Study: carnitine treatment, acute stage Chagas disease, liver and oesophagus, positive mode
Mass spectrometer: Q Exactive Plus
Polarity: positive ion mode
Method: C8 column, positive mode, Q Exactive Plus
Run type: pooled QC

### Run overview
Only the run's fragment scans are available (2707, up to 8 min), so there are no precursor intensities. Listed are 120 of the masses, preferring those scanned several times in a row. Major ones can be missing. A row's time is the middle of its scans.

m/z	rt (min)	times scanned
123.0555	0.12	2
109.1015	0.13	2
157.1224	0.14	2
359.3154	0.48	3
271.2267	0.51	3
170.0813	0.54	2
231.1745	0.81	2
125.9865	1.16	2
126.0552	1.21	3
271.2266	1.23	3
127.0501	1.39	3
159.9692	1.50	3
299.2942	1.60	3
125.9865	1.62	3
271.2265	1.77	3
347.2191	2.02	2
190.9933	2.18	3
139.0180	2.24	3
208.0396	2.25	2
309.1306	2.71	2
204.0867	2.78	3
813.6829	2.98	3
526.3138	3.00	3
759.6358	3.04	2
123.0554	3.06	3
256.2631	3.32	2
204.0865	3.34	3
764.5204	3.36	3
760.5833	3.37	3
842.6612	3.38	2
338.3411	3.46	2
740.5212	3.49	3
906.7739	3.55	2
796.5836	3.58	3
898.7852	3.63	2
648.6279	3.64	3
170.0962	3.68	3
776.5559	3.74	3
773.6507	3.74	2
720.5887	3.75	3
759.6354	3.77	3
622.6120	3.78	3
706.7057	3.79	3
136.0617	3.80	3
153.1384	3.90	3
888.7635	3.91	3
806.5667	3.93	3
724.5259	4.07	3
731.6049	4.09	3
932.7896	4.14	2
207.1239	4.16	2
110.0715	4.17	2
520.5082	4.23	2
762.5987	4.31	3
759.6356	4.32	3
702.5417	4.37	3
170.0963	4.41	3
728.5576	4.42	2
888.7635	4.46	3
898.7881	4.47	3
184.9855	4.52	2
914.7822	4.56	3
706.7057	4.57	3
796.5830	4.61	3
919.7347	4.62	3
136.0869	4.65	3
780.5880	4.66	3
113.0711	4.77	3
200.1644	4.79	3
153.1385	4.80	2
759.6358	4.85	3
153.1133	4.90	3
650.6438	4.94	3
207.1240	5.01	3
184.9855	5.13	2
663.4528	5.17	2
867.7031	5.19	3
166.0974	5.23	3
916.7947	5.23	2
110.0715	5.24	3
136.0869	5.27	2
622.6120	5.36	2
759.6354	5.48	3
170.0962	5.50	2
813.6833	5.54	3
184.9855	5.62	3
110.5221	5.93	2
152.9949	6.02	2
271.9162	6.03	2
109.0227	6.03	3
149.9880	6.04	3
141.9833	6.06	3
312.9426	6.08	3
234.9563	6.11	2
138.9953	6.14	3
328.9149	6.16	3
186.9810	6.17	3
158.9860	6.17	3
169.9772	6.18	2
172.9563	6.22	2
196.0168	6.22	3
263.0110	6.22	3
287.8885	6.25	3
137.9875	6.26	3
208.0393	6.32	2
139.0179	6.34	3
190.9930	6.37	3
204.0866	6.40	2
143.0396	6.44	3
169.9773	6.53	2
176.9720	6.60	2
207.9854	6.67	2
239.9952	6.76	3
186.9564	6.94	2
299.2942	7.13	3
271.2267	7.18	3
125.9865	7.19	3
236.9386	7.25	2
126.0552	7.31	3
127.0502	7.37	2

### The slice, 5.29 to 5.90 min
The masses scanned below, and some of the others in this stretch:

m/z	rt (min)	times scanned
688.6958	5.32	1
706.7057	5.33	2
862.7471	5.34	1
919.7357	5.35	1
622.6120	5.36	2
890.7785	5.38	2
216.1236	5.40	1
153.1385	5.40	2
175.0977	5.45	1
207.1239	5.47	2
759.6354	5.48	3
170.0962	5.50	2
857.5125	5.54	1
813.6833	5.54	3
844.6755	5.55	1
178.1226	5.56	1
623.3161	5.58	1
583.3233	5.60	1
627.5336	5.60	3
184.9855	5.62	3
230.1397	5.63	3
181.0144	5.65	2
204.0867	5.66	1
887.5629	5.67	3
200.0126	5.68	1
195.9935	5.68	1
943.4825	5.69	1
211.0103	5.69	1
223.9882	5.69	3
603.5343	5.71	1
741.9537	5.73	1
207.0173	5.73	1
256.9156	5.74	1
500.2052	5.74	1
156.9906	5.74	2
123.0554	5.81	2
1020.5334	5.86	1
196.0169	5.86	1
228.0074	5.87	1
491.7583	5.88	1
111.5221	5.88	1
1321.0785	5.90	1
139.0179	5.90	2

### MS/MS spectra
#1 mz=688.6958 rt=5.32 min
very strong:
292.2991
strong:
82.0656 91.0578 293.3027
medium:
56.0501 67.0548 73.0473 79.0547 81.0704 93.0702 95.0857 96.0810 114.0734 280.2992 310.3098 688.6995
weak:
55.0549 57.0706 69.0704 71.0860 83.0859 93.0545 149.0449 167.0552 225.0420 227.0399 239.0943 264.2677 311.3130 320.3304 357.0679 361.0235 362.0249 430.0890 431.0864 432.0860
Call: Best ion formula, uncertain: C46H90NO2+.

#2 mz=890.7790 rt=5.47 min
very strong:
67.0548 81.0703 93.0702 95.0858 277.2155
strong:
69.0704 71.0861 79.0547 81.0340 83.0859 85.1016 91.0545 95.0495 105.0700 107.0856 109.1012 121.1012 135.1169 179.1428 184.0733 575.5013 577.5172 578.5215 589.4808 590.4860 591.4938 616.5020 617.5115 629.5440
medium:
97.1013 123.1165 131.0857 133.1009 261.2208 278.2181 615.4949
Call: Low-mass fragments fit 135.1169 C10H15+, 133.1009 C10H13+, 131.0857 C10H11+, 121.1012 C9H13+, 109.1012 C8H13+, 107.0856 C8H11+, 105.0700 C8H9+, 97.1013 C7H13+, 95.0858 C7H11+, 95.0495 C6H7O+, 93.0702 C7H9+, 91.0545 C7H7+, 85.1016 C6H13+, 83.0859 C6H11+, 81.0703 C6H9+, 81.0340 C5H5O+, 79.0547 C6H7+, 71.0861 C5H11+, 69.0704 C5H9+, 67.0548 C5H7+. Often a marker: 91.0545 (benzyl or tropylium); isomers are possible. No formula scored well. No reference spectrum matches.

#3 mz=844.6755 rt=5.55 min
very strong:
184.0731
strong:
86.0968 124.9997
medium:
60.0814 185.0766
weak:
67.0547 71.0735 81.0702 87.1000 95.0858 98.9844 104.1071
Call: phosphatidylcholine; PC 40:1; C48H94NO8P; [M+H]+. Sum composition; the individual chains are not resolved.
Fragment ions:
60.0814 = C3H10N+
86.0968 = C5H12N+
124.9997 = C2H6O4P+
184.0731 = C5H15NO4P+

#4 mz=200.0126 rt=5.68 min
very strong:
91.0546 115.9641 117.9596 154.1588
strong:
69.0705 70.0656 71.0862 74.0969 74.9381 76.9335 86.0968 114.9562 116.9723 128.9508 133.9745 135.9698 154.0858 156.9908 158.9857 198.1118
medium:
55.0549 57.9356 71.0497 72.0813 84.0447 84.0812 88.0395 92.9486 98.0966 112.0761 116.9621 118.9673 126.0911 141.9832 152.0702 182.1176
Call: Likely inorganic or metal-containing ion. This scan alone may not settle the call.

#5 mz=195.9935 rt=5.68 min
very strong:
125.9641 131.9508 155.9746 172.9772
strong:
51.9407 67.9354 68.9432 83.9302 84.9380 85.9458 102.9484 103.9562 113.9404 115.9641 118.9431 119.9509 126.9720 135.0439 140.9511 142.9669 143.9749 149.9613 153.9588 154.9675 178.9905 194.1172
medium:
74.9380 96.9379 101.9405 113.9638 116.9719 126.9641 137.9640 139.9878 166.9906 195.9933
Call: Likely inorganic or metal-containing ion.

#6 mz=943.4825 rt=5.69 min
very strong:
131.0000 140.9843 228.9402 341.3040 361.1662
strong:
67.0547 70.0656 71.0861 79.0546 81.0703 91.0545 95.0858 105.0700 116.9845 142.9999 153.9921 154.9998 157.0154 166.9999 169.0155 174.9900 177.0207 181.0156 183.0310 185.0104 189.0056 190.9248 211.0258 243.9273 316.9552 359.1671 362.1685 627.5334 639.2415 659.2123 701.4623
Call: Low-mass fragments fit 105.0700 C8H9+, 95.0858 C7H11+, 91.0545 C7H7+, 81.0703 C6H9+, 79.0546 C6H7+, 71.0861 C5H11+, 70.0656 C4H8N+, 67.0547 C5H7+. Often a marker: 91.0545 (benzyl or tropylium), 70.0656 (proline immonium); isomers are possible. No formula scored well. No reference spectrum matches.

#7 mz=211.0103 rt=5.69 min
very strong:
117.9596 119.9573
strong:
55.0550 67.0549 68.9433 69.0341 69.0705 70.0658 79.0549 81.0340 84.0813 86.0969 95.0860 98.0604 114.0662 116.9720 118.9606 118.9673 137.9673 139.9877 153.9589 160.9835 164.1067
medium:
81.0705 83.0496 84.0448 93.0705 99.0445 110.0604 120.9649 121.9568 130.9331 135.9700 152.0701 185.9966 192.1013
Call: No formula scored well. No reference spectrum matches.

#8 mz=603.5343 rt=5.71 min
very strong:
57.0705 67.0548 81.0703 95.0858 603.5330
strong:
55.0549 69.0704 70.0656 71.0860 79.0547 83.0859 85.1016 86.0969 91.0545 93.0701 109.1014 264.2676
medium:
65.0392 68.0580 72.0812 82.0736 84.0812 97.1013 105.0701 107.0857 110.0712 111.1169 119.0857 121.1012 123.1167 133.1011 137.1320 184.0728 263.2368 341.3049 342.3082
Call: Low-mass fragments fit 133.1011 C10H13+, 123.1167 C9H15+, 121.1012 C9H13+, 119.0857 C9H11+, 111.1169 C8H15+, 110.0712 C5H8N3+, 109.1014 C8H13+, 107.0857 C8H11+, 105.0701 C8H9+, 97.1013 C7H13+, 95.0858 C7H11+, 93.0701 C7H9+, 91.0545 C7H7+, 86.0969 C5H12N+, 85.1016 C6H13+, 84.0812 C5H10N+, 83.0859 C6H11+, 81.0703 C6H9+, 79.0547 C6H7+, 72.0812 C4H10N+, 71.0860 C5H11+, 70.0656 C4H8N+, 69.0704 C5H9+, 67.0548 C5H7+, 65.0392 C5H5+, 57.0705 C4H9+. Often a marker: 91.0545 (benzyl or tropylium), 70.0656 (proline immonium); isomers are possible. No formula scored well. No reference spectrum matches.

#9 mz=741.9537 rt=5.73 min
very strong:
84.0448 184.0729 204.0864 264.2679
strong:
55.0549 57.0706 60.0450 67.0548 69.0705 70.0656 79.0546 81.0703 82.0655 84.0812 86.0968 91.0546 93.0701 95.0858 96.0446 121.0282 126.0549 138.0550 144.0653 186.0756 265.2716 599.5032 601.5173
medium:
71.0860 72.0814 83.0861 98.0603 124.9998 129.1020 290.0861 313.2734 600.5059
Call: Low-mass fragments fit 144.0653 C6H10NO3+, 138.0550 C7H8NO2+, 129.1020 C6H13N2O+, 126.0549 C6H8NO2+, 121.0282 C7H5O2+, 98.0603 C5H8NO+, 96.0446 C5H6NO+, 95.0858 C7H11+, 93.0701 C7H9+, 91.0546 C7H7+, 86.0968 C5H12N+, 84.0812 C5H10N+, 84.0448 C4H6NO+, 83.0861 C6H11+, 82.0655 C5H8N+, 81.0703 C6H9+, 79.0546 C6H7+, 72.0814 C4H10N+, 71.0860 C5H11+, 70.0656 C4H8N+, 69.0705 C5H9+, 67.0548 C5H7+, 60.0450 C2H6NO+, 55.0549 C4H7+. Often a marker: 91.0546 (benzyl or tropylium), 84.0812 (lysine or pipecolate immonium), 84.0448 (glutamate or glutamine fragment); isomers are possible. No formula scored well. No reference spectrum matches.

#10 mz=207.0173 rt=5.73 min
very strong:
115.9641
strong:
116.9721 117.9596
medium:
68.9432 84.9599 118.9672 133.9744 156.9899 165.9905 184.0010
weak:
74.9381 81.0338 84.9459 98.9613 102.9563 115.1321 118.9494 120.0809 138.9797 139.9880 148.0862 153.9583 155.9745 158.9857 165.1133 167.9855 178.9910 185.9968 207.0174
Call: Likely inorganic or metal-containing ion.

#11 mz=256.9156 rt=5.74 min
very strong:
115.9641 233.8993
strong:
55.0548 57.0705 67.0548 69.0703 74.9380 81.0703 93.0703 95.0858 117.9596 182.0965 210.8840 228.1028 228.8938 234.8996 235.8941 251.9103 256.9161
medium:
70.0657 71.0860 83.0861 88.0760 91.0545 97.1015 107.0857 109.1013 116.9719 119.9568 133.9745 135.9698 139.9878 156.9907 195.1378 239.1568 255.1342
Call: Low-mass fragments fit 55.0548 C4H7+. No formula scored well. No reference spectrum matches.

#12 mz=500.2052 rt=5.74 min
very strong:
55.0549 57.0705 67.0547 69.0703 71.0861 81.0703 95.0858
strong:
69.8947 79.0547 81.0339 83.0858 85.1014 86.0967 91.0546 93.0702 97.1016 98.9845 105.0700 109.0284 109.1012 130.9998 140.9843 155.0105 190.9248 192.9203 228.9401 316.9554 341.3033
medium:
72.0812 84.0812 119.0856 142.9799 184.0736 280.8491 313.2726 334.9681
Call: Low-mass fragments fit 119.0856 C9H11+, 109.1012 C8H13+, 109.0284 C6H5O2+, 105.0700 C8H9+, 97.1016 C7H13+, 95.0858 C7H11+, 93.0702 C7H9+, 91.0546 C7H7+, 86.0967 C5H12N+, 85.1014 C6H13+, 84.0812 C5H10N+, 83.0858 C6H11+, 81.0703 C6H9+, 81.0339 C5H5O+, 79.0547 C6H7+, 72.0812 C4H10N+, 71.0861 C5H11+, 69.0703 C5H9+, 67.0547 C5H7+, 57.0705 C4H9+, 55.0549 C4H7+. Often a marker: 91.0546 (benzyl or tropylium); isomers are possible. Formula candidates: C30H30NO6+ 0.08. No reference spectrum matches.

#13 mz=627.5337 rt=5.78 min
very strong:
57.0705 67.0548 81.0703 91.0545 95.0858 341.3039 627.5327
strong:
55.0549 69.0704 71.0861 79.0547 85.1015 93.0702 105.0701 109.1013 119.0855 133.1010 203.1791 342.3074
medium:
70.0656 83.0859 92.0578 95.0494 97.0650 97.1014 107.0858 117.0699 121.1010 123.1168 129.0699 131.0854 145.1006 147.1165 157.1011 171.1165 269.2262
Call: Best ion formula, uncertain: C41H71O4+.
Fragment ions:
55.0549 = C4H7+
57.0705 = C4H9+
67.0548 = C5H7+
69.0704 = C5H9+
71.0861 = C5H11+
79.0547 = C6H7+
81.0703 = C6H9+
83.0859 = C6H11+
85.1015 = C6H13+
91.0545 = C7H7+
93.0702 = C7H9+
95.0494 = C6H7O+
95.0858 = C7H11+
97.0650 = C6H9O+
97.1014 = C7H13+
105.0701 = C8H9+
107.0858 = C8H11+
109.1013 = C8H13+
117.0699 = C9H9+
119.0855 = C9H11+
121.1010 = C9H13+
123.1168 = C9H15+
129.0699 = C10H9+
131.0854 = C10H11+
133.1010 = C10H13+
145.1006 = C11H13+
147.1165 = C11H15+
157.1011 = C12H13+
171.1165 = C13H15+
203.1791 = C15H23+
269.2262 = C20H29+
627.5327 = precursor

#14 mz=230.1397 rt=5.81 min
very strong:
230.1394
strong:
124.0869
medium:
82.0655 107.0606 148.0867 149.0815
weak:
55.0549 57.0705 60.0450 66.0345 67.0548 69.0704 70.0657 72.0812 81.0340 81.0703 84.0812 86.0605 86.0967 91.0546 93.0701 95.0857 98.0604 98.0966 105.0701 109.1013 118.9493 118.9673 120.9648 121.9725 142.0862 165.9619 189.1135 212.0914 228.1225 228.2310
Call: The ion is C12H16N5+. Likely class: Diazines.
Fragment ions:
55.0549 = C4H7+
57.0705 = C4H9+
66.0345 = C4H4N+
67.0548 = C5H7+
69.0704 = C5H9+
70.0657 = C4H8N+
72.0812 = C4H10N+
81.0703 = C6H9+
82.0655 = C5H8N+
84.0812 = C5H10N+
86.0967 = C5H12N+
91.0546 = C7H7+
93.0701 = C7H9+
95.0857 = C7H11+
98.0966 = C6H12N+
105.0701 = C8H9+
107.0606 = C6H7N2+
109.1013 = C8H13+
124.0869 = C6H10N3+
148.0867 = C8H10N3+ loss of C4H6N2
149.0815 = C7H9N4+ loss of C5H7N
189.1135 = C10H13N4+ loss of C2H3N
230.1394 = precursor

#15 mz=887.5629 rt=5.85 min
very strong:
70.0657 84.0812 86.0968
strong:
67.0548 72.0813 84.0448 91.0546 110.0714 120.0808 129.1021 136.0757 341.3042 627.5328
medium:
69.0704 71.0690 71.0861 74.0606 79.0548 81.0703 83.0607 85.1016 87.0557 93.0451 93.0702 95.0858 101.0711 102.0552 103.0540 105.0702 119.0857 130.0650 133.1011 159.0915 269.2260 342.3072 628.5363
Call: Low-mass fragments fit 159.0915 C10H11N2+, 136.0757 C8H10NO+, 133.1011 C10H13+, 130.0650 C9H8N+, 129.1021 C6H13N2O+, 120.0808 C8H10N+, 119.0857 C9H11+, 110.0714 C5H8N3+, 105.0702 C8H9+, 103.0540 C8H7+, 102.0552 C4H8NO2+, 101.0711 C4H9N2O+, 95.0858 C7H11+, 93.0702 C7H9+, 93.0451 C5H5N2+, 91.0546 C7H7+, 87.0557 C3H7N2O+, 86.0968 C5H12N+, 85.1016 C6H13+, 84.0812 C5H10N+, 84.0448 C4H6NO+, 83.0607 C4H7N2+, 81.0703 C6H9+, 79.0548 C6H7+, 74.0606 C3H8NO+, 72.0813 C4H10N+, 71.0861 C5H11+, 70.0657 C4H8N+, 69.0704 C5H9+, 67.0548 C5H7+. Often a marker: 136.0757 (tyrosine immonium), 120.0808 (phenylalanine immonium), 110.0714 (histidine immonium); isomers are possible. No formula scored well. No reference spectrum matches.

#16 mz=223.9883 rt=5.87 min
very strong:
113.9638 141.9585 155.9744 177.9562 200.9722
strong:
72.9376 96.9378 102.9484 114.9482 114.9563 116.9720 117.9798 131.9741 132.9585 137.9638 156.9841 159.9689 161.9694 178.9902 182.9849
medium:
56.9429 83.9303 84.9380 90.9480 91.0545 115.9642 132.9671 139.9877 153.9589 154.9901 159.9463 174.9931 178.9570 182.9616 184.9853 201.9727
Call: Likely inorganic or metal-containing ion.

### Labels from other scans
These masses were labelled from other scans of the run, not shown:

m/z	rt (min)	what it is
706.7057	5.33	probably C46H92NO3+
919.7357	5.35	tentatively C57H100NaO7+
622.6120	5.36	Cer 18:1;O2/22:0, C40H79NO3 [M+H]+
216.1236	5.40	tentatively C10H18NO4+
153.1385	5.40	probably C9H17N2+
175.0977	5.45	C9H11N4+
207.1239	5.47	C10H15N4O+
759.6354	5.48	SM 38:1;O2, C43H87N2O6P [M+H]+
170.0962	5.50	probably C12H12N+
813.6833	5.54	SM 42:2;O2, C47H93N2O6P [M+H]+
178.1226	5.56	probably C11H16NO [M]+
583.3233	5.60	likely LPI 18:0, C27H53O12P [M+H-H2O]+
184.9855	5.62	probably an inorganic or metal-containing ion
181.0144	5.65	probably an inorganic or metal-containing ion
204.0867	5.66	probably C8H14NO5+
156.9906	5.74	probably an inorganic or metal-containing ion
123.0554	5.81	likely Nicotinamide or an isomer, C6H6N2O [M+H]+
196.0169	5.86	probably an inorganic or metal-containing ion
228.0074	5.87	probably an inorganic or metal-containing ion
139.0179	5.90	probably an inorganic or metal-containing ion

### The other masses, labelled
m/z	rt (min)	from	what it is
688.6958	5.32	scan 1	tentatively C46H90NO2+
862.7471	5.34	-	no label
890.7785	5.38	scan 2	no label
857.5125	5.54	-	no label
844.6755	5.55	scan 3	PC 40:1, C48H94NO8P [M+H]+
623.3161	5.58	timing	probably [M+Na]+ of the molecule that gives 583.3233 (likely LPI 18:0)
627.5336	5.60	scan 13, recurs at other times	tentatively C41H71O4+ (perhaps background, or a peak's tail)
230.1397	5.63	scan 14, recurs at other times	C12H16N5+ (perhaps background, or a peak's tail)
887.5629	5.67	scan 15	no label
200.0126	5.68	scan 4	probably an inorganic or metal-containing ion
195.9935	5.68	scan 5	probably an inorganic or metal-containing ion
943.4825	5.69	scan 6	no label
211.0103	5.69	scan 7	no label
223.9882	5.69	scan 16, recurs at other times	probably an inorganic or metal-containing ion (perhaps background, or a peak's tail)
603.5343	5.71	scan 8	no label
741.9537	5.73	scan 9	no label
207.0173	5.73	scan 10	probably an inorganic or metal-containing ion
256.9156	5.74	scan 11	no label
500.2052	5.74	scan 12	no label
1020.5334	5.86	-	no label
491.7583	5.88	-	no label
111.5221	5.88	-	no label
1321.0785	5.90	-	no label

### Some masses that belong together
- At 5.60 min, 2 masses probably come from one molecule, likely LPI 18:0 (C27H53O12P): 583.3233 [M+H-H2O]+ and 623.3161 [M+Na]+.